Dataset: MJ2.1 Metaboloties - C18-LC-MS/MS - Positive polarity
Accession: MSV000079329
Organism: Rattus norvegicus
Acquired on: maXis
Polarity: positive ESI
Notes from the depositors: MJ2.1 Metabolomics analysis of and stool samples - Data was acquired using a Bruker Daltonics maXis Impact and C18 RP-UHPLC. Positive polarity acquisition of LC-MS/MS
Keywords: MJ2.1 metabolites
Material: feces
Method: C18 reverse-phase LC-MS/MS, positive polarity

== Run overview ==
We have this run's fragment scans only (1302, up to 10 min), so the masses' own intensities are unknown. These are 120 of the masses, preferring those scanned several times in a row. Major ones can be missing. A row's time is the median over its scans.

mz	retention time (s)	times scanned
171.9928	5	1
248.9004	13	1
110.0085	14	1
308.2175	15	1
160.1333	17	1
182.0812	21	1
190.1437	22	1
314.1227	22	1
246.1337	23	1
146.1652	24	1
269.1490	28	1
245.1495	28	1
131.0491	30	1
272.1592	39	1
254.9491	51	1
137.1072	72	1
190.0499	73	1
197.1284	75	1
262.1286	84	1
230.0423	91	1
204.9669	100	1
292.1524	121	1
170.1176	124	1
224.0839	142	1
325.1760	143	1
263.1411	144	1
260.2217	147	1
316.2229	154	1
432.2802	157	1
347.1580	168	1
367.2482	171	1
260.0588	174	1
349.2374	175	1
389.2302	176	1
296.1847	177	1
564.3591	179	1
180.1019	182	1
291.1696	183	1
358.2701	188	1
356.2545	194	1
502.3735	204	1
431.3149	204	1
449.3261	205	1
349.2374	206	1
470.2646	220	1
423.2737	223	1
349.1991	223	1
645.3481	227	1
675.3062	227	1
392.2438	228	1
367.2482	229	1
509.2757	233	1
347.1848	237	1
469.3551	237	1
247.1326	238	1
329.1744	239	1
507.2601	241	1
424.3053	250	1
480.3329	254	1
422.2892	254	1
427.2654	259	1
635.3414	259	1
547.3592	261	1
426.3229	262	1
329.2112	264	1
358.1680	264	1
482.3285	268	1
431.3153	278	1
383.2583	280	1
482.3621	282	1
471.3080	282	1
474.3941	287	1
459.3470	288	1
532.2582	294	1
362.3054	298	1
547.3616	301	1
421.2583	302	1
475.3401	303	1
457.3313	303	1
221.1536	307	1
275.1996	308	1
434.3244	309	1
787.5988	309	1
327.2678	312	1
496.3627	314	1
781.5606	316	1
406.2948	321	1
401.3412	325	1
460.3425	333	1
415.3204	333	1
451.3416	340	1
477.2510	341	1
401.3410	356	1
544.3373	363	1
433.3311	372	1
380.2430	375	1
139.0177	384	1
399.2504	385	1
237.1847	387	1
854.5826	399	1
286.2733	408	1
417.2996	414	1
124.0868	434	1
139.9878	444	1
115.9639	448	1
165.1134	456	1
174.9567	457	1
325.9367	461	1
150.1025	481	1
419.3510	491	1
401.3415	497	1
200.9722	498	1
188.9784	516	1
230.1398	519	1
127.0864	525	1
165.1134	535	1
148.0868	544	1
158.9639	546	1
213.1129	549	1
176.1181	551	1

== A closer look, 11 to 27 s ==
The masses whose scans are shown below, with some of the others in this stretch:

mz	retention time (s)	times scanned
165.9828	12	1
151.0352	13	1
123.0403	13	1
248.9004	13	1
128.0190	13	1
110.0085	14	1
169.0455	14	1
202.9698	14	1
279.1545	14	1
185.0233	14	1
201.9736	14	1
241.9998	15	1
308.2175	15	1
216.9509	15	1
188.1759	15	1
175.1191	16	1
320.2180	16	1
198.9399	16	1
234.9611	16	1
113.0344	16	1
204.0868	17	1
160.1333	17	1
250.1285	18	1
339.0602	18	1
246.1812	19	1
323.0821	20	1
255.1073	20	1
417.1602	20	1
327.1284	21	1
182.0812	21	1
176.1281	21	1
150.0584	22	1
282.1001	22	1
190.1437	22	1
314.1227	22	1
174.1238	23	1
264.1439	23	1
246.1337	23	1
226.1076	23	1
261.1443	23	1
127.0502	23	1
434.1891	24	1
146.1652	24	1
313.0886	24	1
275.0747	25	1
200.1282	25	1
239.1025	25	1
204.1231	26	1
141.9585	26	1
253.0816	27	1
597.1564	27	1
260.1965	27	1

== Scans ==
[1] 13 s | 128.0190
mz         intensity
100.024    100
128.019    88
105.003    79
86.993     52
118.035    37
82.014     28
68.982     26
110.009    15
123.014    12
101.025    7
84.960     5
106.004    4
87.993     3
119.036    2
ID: Likely magnesium adduct ion: MgC3H6NO3+.

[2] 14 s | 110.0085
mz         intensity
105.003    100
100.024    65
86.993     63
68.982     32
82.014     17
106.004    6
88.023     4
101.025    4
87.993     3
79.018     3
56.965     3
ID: Likely magnesium adduct ion: MgC3H4NO2+.

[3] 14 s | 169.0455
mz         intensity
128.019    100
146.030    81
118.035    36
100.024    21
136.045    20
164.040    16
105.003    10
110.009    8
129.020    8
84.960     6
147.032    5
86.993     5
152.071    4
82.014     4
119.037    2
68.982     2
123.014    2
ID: Likely magnesium adduct ion: MgC5H9N2O3+. This scan alone may not settle the call.

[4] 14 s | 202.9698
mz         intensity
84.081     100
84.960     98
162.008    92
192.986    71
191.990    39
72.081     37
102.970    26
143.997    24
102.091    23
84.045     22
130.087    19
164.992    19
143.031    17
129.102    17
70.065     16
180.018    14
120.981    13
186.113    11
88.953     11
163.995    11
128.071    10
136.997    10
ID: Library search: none. No confident formula.

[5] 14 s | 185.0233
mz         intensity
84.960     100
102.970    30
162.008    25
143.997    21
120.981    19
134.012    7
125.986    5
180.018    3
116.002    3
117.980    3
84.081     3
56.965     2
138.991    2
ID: Likely calcium adduct ion: CaC5H9N2O3+.

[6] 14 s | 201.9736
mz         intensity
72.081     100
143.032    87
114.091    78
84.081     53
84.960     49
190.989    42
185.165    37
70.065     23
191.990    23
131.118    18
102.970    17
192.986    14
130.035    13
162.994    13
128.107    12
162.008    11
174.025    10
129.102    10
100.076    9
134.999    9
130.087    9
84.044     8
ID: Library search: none. No confident formula.

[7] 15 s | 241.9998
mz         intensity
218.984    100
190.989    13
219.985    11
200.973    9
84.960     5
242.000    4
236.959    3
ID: Reads as inorganic or metal-containing ion.

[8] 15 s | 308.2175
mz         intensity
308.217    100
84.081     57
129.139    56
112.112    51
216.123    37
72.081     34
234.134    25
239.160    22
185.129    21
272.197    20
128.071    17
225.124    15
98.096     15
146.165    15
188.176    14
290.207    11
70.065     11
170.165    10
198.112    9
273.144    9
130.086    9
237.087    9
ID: C13H30N3O5+; most likely C13H29N3O5 as [M+H]+. No structure assigned. Class: Organooxygen compounds.
Fragment ions:
- m/z 70.065 C4H8N+
- m/z 72.081 C4H10N+
- m/z 84.081 C5H10N+
- m/z 98.096 C6H12N+
- m/z 112.112 C7H14N+
- m/z 128.071 C6H10NO2+
- m/z 129.139 C7H17N2+
- m/z 130.086 C6H12NO2+
- m/z 146.165 C7H20N3+
- m/z 170.165 C9H20N3+
- m/z 188.176 C9H22N3O+
- m/z 198.112 C10H16NO3+
- m/z 216.123 C10H18NO4+
- m/z 234.134 C10H20NO5+ (C3H10N2 lost)
- m/z 239.160 C9H23N2O5+ (C4H7N lost)
- m/z 272.197 C13H26N3O3+ (2 H2O lost)
- m/z 290.207 C13H28N3O4+ (H2O lost)
- m/z 308.217 precursor

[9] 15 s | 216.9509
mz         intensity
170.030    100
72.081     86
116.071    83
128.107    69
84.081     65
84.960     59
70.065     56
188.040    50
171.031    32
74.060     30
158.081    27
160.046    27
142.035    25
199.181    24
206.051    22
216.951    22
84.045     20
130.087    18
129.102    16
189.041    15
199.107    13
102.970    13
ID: Reads as inorganic or metal-containing ion. This scan alone may not settle the call.

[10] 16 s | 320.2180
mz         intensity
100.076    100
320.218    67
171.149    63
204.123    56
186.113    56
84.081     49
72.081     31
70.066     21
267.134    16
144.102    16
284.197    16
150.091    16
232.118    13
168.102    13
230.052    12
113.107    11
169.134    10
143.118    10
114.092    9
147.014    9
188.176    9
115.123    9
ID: C14H30N3O5+; most likely C14H29N3O5 as [M+H]+. No structure assigned.
Fragment ions:
- m/z 70.066 C4H8N+
- m/z 72.081 C4H10N+
- m/z 84.081 C5H10N+
- m/z 100.076 C5H10NO+
- m/z 113.107 C6H13N2+
- m/z 114.092 C6H12NO+
- m/z 115.123 C6H15N2+
- m/z 143.118 C7H15N2O+
- m/z 144.102 C7H14NO2+
- m/z 150.091 C9H12NO+
- m/z 168.102 C9H14NO2+
- m/z 169.134 C9H17N2O+
- m/z 171.149 C9H19N2O+
- m/z 186.113 C9H16NO3+
- m/z 188.176 C9H22N3O+
- m/z 204.123 C9H18NO4+
- m/z 232.118 C10H18NO5+ (C4H12N2 lost)
- m/z 284.197 C14H26N3O3+ (2 H2O lost)
- m/z 320.218 precursor

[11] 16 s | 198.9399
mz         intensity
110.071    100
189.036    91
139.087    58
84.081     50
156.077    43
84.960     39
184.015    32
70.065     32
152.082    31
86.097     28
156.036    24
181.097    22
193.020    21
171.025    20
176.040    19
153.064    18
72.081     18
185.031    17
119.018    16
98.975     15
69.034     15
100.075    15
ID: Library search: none. No confident formula.

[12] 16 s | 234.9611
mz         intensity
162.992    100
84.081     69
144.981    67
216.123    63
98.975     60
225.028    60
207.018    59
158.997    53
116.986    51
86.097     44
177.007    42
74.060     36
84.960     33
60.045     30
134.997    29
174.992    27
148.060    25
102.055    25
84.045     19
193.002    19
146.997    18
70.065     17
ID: Reads as inorganic or metal-containing ion. This scan alone may not settle the call.

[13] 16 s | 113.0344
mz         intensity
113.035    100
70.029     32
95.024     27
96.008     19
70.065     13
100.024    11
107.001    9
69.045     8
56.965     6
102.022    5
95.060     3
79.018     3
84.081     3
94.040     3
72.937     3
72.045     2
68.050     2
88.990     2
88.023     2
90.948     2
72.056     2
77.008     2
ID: C4H5N2O2+; most likely C4H4N2O2 as [M+H]+. No structure assigned.
Fragment ions:
- m/z 69.045 C3H5N2+ (CO2 lost)
- m/z 70.029 C3H4NO+ (HNCO lost)
- m/z 95.024 C4H3N2O+ (H2O lost)
- m/z 96.008 C4H2NO2+ (NH3 lost)
- m/z 113.035 precursor
Chance of each structure for C4H4N2O2 [M+H]+:
- Uracil, O=c1cc[nH]c(=O)[nH]1, p=0.50
- 4-iminooxazin-3-one, N=c1cco[nH]c1=O, p=0.03
- something else, p=0.47

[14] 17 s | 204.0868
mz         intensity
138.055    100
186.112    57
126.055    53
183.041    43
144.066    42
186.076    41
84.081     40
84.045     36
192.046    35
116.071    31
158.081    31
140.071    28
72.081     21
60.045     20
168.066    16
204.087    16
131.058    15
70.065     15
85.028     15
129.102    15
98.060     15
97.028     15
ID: Composition C8H14NO5+; not identified further.
Fragment ions:
- m/z 60.045 C2H6NO+
- m/z 70.065 C4H8N+
- m/z 72.081 C4H10N+
- m/z 84.045 C4H6NO+
- m/z 84.081 C5H10N+
- m/z 85.028 C4H5O2+
- m/z 97.028 C5H5O2+
- m/z 98.060 C5H8NO+
- m/z 116.071 C5H10NO2+ (C3H4O3 lost)
- m/z 126.055 C6H8NO2+ (C2H6O3 lost)
- m/z 138.055 C7H8NO2+
- m/z 140.071 C7H10NO2+ (CH2O2 + H2O lost)
- m/z 144.066 C6H10NO3+ (C2H4O2 lost)
- m/z 158.081 C7H12NO3+ (CH2O2 lost)
- m/z 168.066 C8H10NO3+ (2 H2O lost)
- m/z 186.076 C8H12NO4+ (H2O lost)
- m/z 204.087 precursor

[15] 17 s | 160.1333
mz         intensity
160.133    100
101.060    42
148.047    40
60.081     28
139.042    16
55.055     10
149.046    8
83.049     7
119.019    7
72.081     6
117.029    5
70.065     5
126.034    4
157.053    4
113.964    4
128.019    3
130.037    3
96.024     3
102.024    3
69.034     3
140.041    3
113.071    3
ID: Composition C8H18NO2+; not identified further. This scan alone may not settle the call.
Fragment ions:
- m/z 55.055 C4H7+
- m/z 60.081 C3H10N+
- m/z 69.034 C4H5O+
- m/z 70.065 C4H8N+ (C4H10O2 lost)
- m/z 72.081 C4H10N+ (C4H8O2 lost)
- m/z 83.049 C5H7O+
- m/z 101.060 C5H9O2+ (C3H9N lost)
- m/z 160.133 precursor

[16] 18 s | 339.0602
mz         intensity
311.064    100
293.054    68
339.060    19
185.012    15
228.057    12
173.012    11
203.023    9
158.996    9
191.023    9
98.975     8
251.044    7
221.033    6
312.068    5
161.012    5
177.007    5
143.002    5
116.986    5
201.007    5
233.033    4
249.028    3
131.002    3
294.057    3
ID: Reads as metal adduct ion.

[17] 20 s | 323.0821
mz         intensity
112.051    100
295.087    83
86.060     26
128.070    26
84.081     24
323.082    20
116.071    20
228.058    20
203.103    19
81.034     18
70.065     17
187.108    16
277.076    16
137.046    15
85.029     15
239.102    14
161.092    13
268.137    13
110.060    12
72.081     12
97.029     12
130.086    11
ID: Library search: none. Candidate ion formulas, none certain: C9H15N4O9+ 0.11. Precursor loses CO to 295.087, CH2O2 to 277.076. Low-mass fragments fit 137.046 C5H5N4O+, 130.086 C6H12NO2+, 128.070 C6H10NO2+, 116.071 C5H10NO2+, 112.051 C4H6N3O+, 110.060 C6H8NO+, 97.029 C5H5O2+, 86.060 C4H8NO+, 85.029 C4H5O2+, 84.081 C5H10N+, 81.034 C5H5O+, 72.081 C4H10N+, 70.065 C4H8N+. Often a marker: 84.081 (lysine or pipecolate immonium), 70.065 (proline immonium); isomers are possible.

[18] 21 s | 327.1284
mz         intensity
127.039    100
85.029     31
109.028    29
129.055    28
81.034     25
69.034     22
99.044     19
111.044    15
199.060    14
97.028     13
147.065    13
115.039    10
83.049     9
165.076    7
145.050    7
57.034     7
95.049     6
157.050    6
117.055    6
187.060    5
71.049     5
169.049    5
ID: Composition C12H23O10+; not identified further. Class: Fatty Acyls.
Fragment ions:
- m/z 57.034 C3H5O+
- m/z 69.034 C4H5O+
- m/z 71.049 C4H7O+
- m/z 81.034 C5H5O+
- m/z 83.049 C5H7O+
- m/z 85.029 C4H5O2+
- m/z 95.049 C6H7O+
- m/z 97.028 C5H5O2+
- m/z 99.044 C5H7O2+
- m/z 109.028 C6H5O2+
- m/z 111.044 C6H7O2+
- m/z 115.039 C5H7O3+
- m/z 117.055 C5H9O3+
- m/z 127.039 C6H7O3+
- m/z 129.055 C6H9O3+
- m/z 145.050 C6H9O4+
- m/z 147.065 C6H11O4+
- m/z 157.050 C7H9O4+
- m/z 165.076 C6H13O5+
- m/z 169.049 C8H9O4+
- m/z 199.060 C9H11O5+
Chance of each structure for C12H24O11 [M+H-H2O]+:
- maltitol, OCC(O)C(O)C(OC1OC(CO)C(O)C(O)C1O)C(O)CO, p=0.28
- alpha-Galf-(1->2)-Gal-OH, OCC(O)C(O)C(O)C(CO)OC1OC(C(O)CO)C(O)C1O, p=0.03
- something else, p=0.69

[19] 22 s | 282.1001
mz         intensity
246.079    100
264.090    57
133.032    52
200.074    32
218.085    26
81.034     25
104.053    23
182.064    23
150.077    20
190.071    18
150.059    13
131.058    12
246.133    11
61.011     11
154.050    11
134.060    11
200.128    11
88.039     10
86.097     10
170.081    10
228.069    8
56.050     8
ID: C10H20NO6S+; most likely C10H19NO6S as [M+H]+. No structure assigned.
Fragment ions:
- m/z 56.050 C3H6N+
- m/z 61.011 C2H5S+
- m/z 81.034 C5H5O+
- m/z 86.097 C5H12N+
- m/z 88.039 C3H6NO2+
- m/z 104.053 C4H10NS+
- m/z 133.032 C5H9O2S+
- m/z 134.060 C8H8NO+
- m/z 150.059 C5H12NO2S+
- m/z 154.050 C7H8NO3+
- m/z 170.081 C8H12NO3+
- m/z 182.064 C9H12NOS+
- m/z 190.071 C7H12NO5+ (C3H8OS lost)
- m/z 200.074 C9H14NO2S+
- m/z 200.128 C10H18NO3+ (H2O3S lost)
- m/z 218.085 C9H16NO3S+ (CH2O2 + H2O lost)
- m/z 228.069 C10H14NO3S+ (3 H2O lost)
- m/z 246.079 C10H16NO4S+ (2 H2O lost)
- m/z 264.090 C10H18NO5S+ (H2O lost)
Chance of each structure for C10H19NO6S [M+H]+:
- CSCCC(NCC(=O)C(O)C(O)CO)C(=O)O, p=0.12
- something else, p=0.88

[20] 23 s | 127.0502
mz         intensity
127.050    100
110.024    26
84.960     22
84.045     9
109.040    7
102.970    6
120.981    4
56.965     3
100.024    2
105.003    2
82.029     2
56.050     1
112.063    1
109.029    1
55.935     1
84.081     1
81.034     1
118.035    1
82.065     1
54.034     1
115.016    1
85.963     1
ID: Likely Thymine, Cc1cnc(O)nc1O (C5H6N2O2, [M+H]+). Class: Diazines.
Fragment ions:
- m/z 56.050 C3H6N+ (C2HNO2 lost)
- m/z 82.029 C4H4NO+ (CH3NO lost)
- m/z 84.045 C4H6NO+ (HNCO lost)
- m/z 109.040 C5H5N2O+ (H2O lost)
- m/z 110.024 C5H4NO2+ (NH3 lost)
- m/z 127.050 precursor
Chance of each structure for C5H6N2O2 [M+H]+:
- Thymine, Cc1cnc(O)nc1O, p=0.87
- something else, p=0.13

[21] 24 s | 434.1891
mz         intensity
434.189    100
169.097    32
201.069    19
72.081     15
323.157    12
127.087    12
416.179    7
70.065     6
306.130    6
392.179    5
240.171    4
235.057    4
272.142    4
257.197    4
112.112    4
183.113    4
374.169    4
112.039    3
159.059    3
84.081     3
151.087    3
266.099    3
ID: C17H32N5O4S2+; most likely C17H31N5O4S2 as [M+H]+. No structure assigned. Class: Carboxylic acids and derivatives.
Fragment ions:
- m/z 70.065 C4H8N+
- m/z 72.081 C4H10N+
- m/z 84.081 C5H10N+
- m/z 112.039 C5H6NO2+
- m/z 112.112 C7H14N+
- m/z 127.087 C6H11N2O+
- m/z 151.087 C8H11N2O+
- m/z 159.059 C6H11N2OS+
- m/z 169.097 C8H13N2O2+
- m/z 183.113 C9H15N2O2+
- m/z 240.171 C12H22N3O2+
- m/z 257.197 C12H25N4O2+
- m/z 266.099 C9H20N3O2S2+
- m/z 272.142 C12H22N3O2S+
- m/z 306.130 C12H24N3O2S2+
- m/z 323.157 C12H27N4O2S2+
- m/z 374.169 C15H28N5O2S2+ (C2H4O2 lost)
- m/z 392.179 C15H30N5O3S2+ (C2H2O lost)
- m/z 416.179 C17H30N5O3S2+ (H2O lost)
- m/z 434.189 precursor

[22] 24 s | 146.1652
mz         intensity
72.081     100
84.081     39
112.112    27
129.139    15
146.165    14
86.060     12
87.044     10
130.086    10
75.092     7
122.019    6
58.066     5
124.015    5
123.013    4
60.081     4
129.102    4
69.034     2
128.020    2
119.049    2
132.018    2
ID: Likely spermidine, NCCCCNCCCN (C7H19N3, [M+H]+). Class: Organonitrogen compounds.
Fragment ions:
- m/z 58.066 C3H8N+ (C4H12N2 lost)
- m/z 72.081 C4H10N+ from *CCCCN
- m/z 75.092 C3H11N2+ (C4H9N lost)
- m/z 129.139 C7H17N2+ (NH3 lost)
- m/z 146.165 precursor
Chance of each structure for C7H19N3 [M+H]+:
- spermidine, NCCCCNCCCN, p=0.89
- something else, p=0.11

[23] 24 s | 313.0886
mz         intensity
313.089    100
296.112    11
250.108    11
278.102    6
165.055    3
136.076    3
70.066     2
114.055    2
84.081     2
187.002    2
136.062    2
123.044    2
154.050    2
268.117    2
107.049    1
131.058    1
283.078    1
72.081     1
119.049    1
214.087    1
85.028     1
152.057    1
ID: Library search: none. No confident formula. Precursor loses CH2O to 283.078. Low-mass fragments fit 154.050 C7H8NO3+, 136.062 C5H6N5+, 123.044 C7H7O2+, 114.055 C5H8NO2+, 107.049 C7H7O+, 85.028 C4H5O2+, 84.081 C5H10N+, 72.081 C4H10N+, 70.066 C4H8N+. Often a marker: 136.062 (protonated adenine), 84.081 (lysine or pipecolate immonium), 70.066 (proline immonium); isomers are possible.

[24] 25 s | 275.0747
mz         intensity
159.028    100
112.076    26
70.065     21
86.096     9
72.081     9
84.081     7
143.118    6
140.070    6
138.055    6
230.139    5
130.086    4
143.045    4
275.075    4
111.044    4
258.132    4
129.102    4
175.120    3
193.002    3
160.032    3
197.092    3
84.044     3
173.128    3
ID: Likely Deoxyinosine, O=c1[nH]cnc2c1ncn2C1CC(O)C(CO)O1 (C10H12N4O4, [M+Na]+). Class: Purine nucleosides.
Fragment ions:
- m/z 70.065 C4H8N+
- m/z 72.081 C4H10N+
- m/z 84.081 C5H10N+
- m/z 112.076 C6H10NO+
- m/z 138.055 C7H8NO2+
- m/z 140.070 C7H10NO2+
- m/z 143.045 C5H7N2O3+
- m/z 159.028 C5H4N4NaO+
- m/z 275.075 precursor
Chance of each structure for C10H12N4O4 [M+Na]+:
- Deoxyinosine, O=c1[nH]cnc2c1ncn2C1CC(O)C(CO)O1, p=0.70
- something else, p=0.30

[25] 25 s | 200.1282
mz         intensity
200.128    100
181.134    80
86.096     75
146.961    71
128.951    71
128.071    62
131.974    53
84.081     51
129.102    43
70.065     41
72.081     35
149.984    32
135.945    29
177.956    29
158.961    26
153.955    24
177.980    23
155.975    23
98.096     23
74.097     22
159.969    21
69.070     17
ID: Best ion formula, uncertain: C10H18NO3+. This spectrum alone may not be enough to confirm it. Some main peaks are unassigned, so the spectrum may be mixed.

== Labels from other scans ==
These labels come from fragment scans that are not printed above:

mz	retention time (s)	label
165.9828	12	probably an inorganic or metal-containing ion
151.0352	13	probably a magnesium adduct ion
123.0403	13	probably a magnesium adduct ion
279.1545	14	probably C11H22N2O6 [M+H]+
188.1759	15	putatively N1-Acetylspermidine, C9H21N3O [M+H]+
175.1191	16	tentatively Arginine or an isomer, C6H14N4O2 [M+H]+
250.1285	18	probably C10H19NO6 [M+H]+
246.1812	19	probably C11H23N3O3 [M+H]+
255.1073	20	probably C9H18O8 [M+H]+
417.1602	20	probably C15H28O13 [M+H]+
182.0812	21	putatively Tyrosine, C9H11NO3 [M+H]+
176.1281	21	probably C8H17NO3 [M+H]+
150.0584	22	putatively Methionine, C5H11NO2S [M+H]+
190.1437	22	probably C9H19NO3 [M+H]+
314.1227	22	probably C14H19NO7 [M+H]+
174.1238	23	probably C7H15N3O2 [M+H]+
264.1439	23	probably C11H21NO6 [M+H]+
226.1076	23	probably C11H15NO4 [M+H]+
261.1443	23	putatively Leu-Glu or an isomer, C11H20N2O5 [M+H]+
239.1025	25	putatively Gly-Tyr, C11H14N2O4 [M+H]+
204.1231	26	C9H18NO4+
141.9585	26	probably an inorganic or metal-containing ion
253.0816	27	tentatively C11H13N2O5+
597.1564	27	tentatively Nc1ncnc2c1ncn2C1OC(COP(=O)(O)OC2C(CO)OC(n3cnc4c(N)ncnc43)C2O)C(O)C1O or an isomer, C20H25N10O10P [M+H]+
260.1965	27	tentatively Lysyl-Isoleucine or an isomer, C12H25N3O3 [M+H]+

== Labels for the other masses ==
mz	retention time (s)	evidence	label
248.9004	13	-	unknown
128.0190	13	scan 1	probably a magnesium adduct ion
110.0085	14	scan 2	probably a magnesium adduct ion
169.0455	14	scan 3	probably a magnesium adduct ion
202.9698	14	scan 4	unknown
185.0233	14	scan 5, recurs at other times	probably a calcium adduct ion (perhaps background, or a peak's tail)
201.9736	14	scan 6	unknown
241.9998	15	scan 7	probably an inorganic or metal-containing ion
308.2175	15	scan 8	probably C13H29N3O5 [M+H]+
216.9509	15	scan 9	probably an inorganic or metal-containing ion
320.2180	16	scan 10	probably C14H29N3O5 [M+H]+
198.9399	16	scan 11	unknown
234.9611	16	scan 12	probably an inorganic or metal-containing ion
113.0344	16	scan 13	probably C4H4N2O2 [M+H]+
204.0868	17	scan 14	C8H14NO5+
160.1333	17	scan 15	probably C8H18NO2+
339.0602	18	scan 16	probably a metal adduct ion
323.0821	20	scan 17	unknown
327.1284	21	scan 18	C12H23O10+
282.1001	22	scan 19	probably C10H19NO6S [M+H]+
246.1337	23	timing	probably [M+H-H2O]+ of the molecule that gives 264.1439 (C11H21NO6)
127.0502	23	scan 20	likely Thymine, C5H6N2O2 [M+H]+
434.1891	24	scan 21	probably C17H31N5O4S2 [M+H]+
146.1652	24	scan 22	likely spermidine, C7H19N3 [M+H]+
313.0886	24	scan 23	unknown
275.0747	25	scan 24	likely Deoxyinosine, C10H12N4O4 [M+Na]+
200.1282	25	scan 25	tentatively C10H18NO3+ (the spectrum may be mixed)

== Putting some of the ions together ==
- At 23 s, 2 masses probably come from one molecule, C11H21NO6: 264.1439 [M+H]+ and 246.1337 [M+H-H2O]+.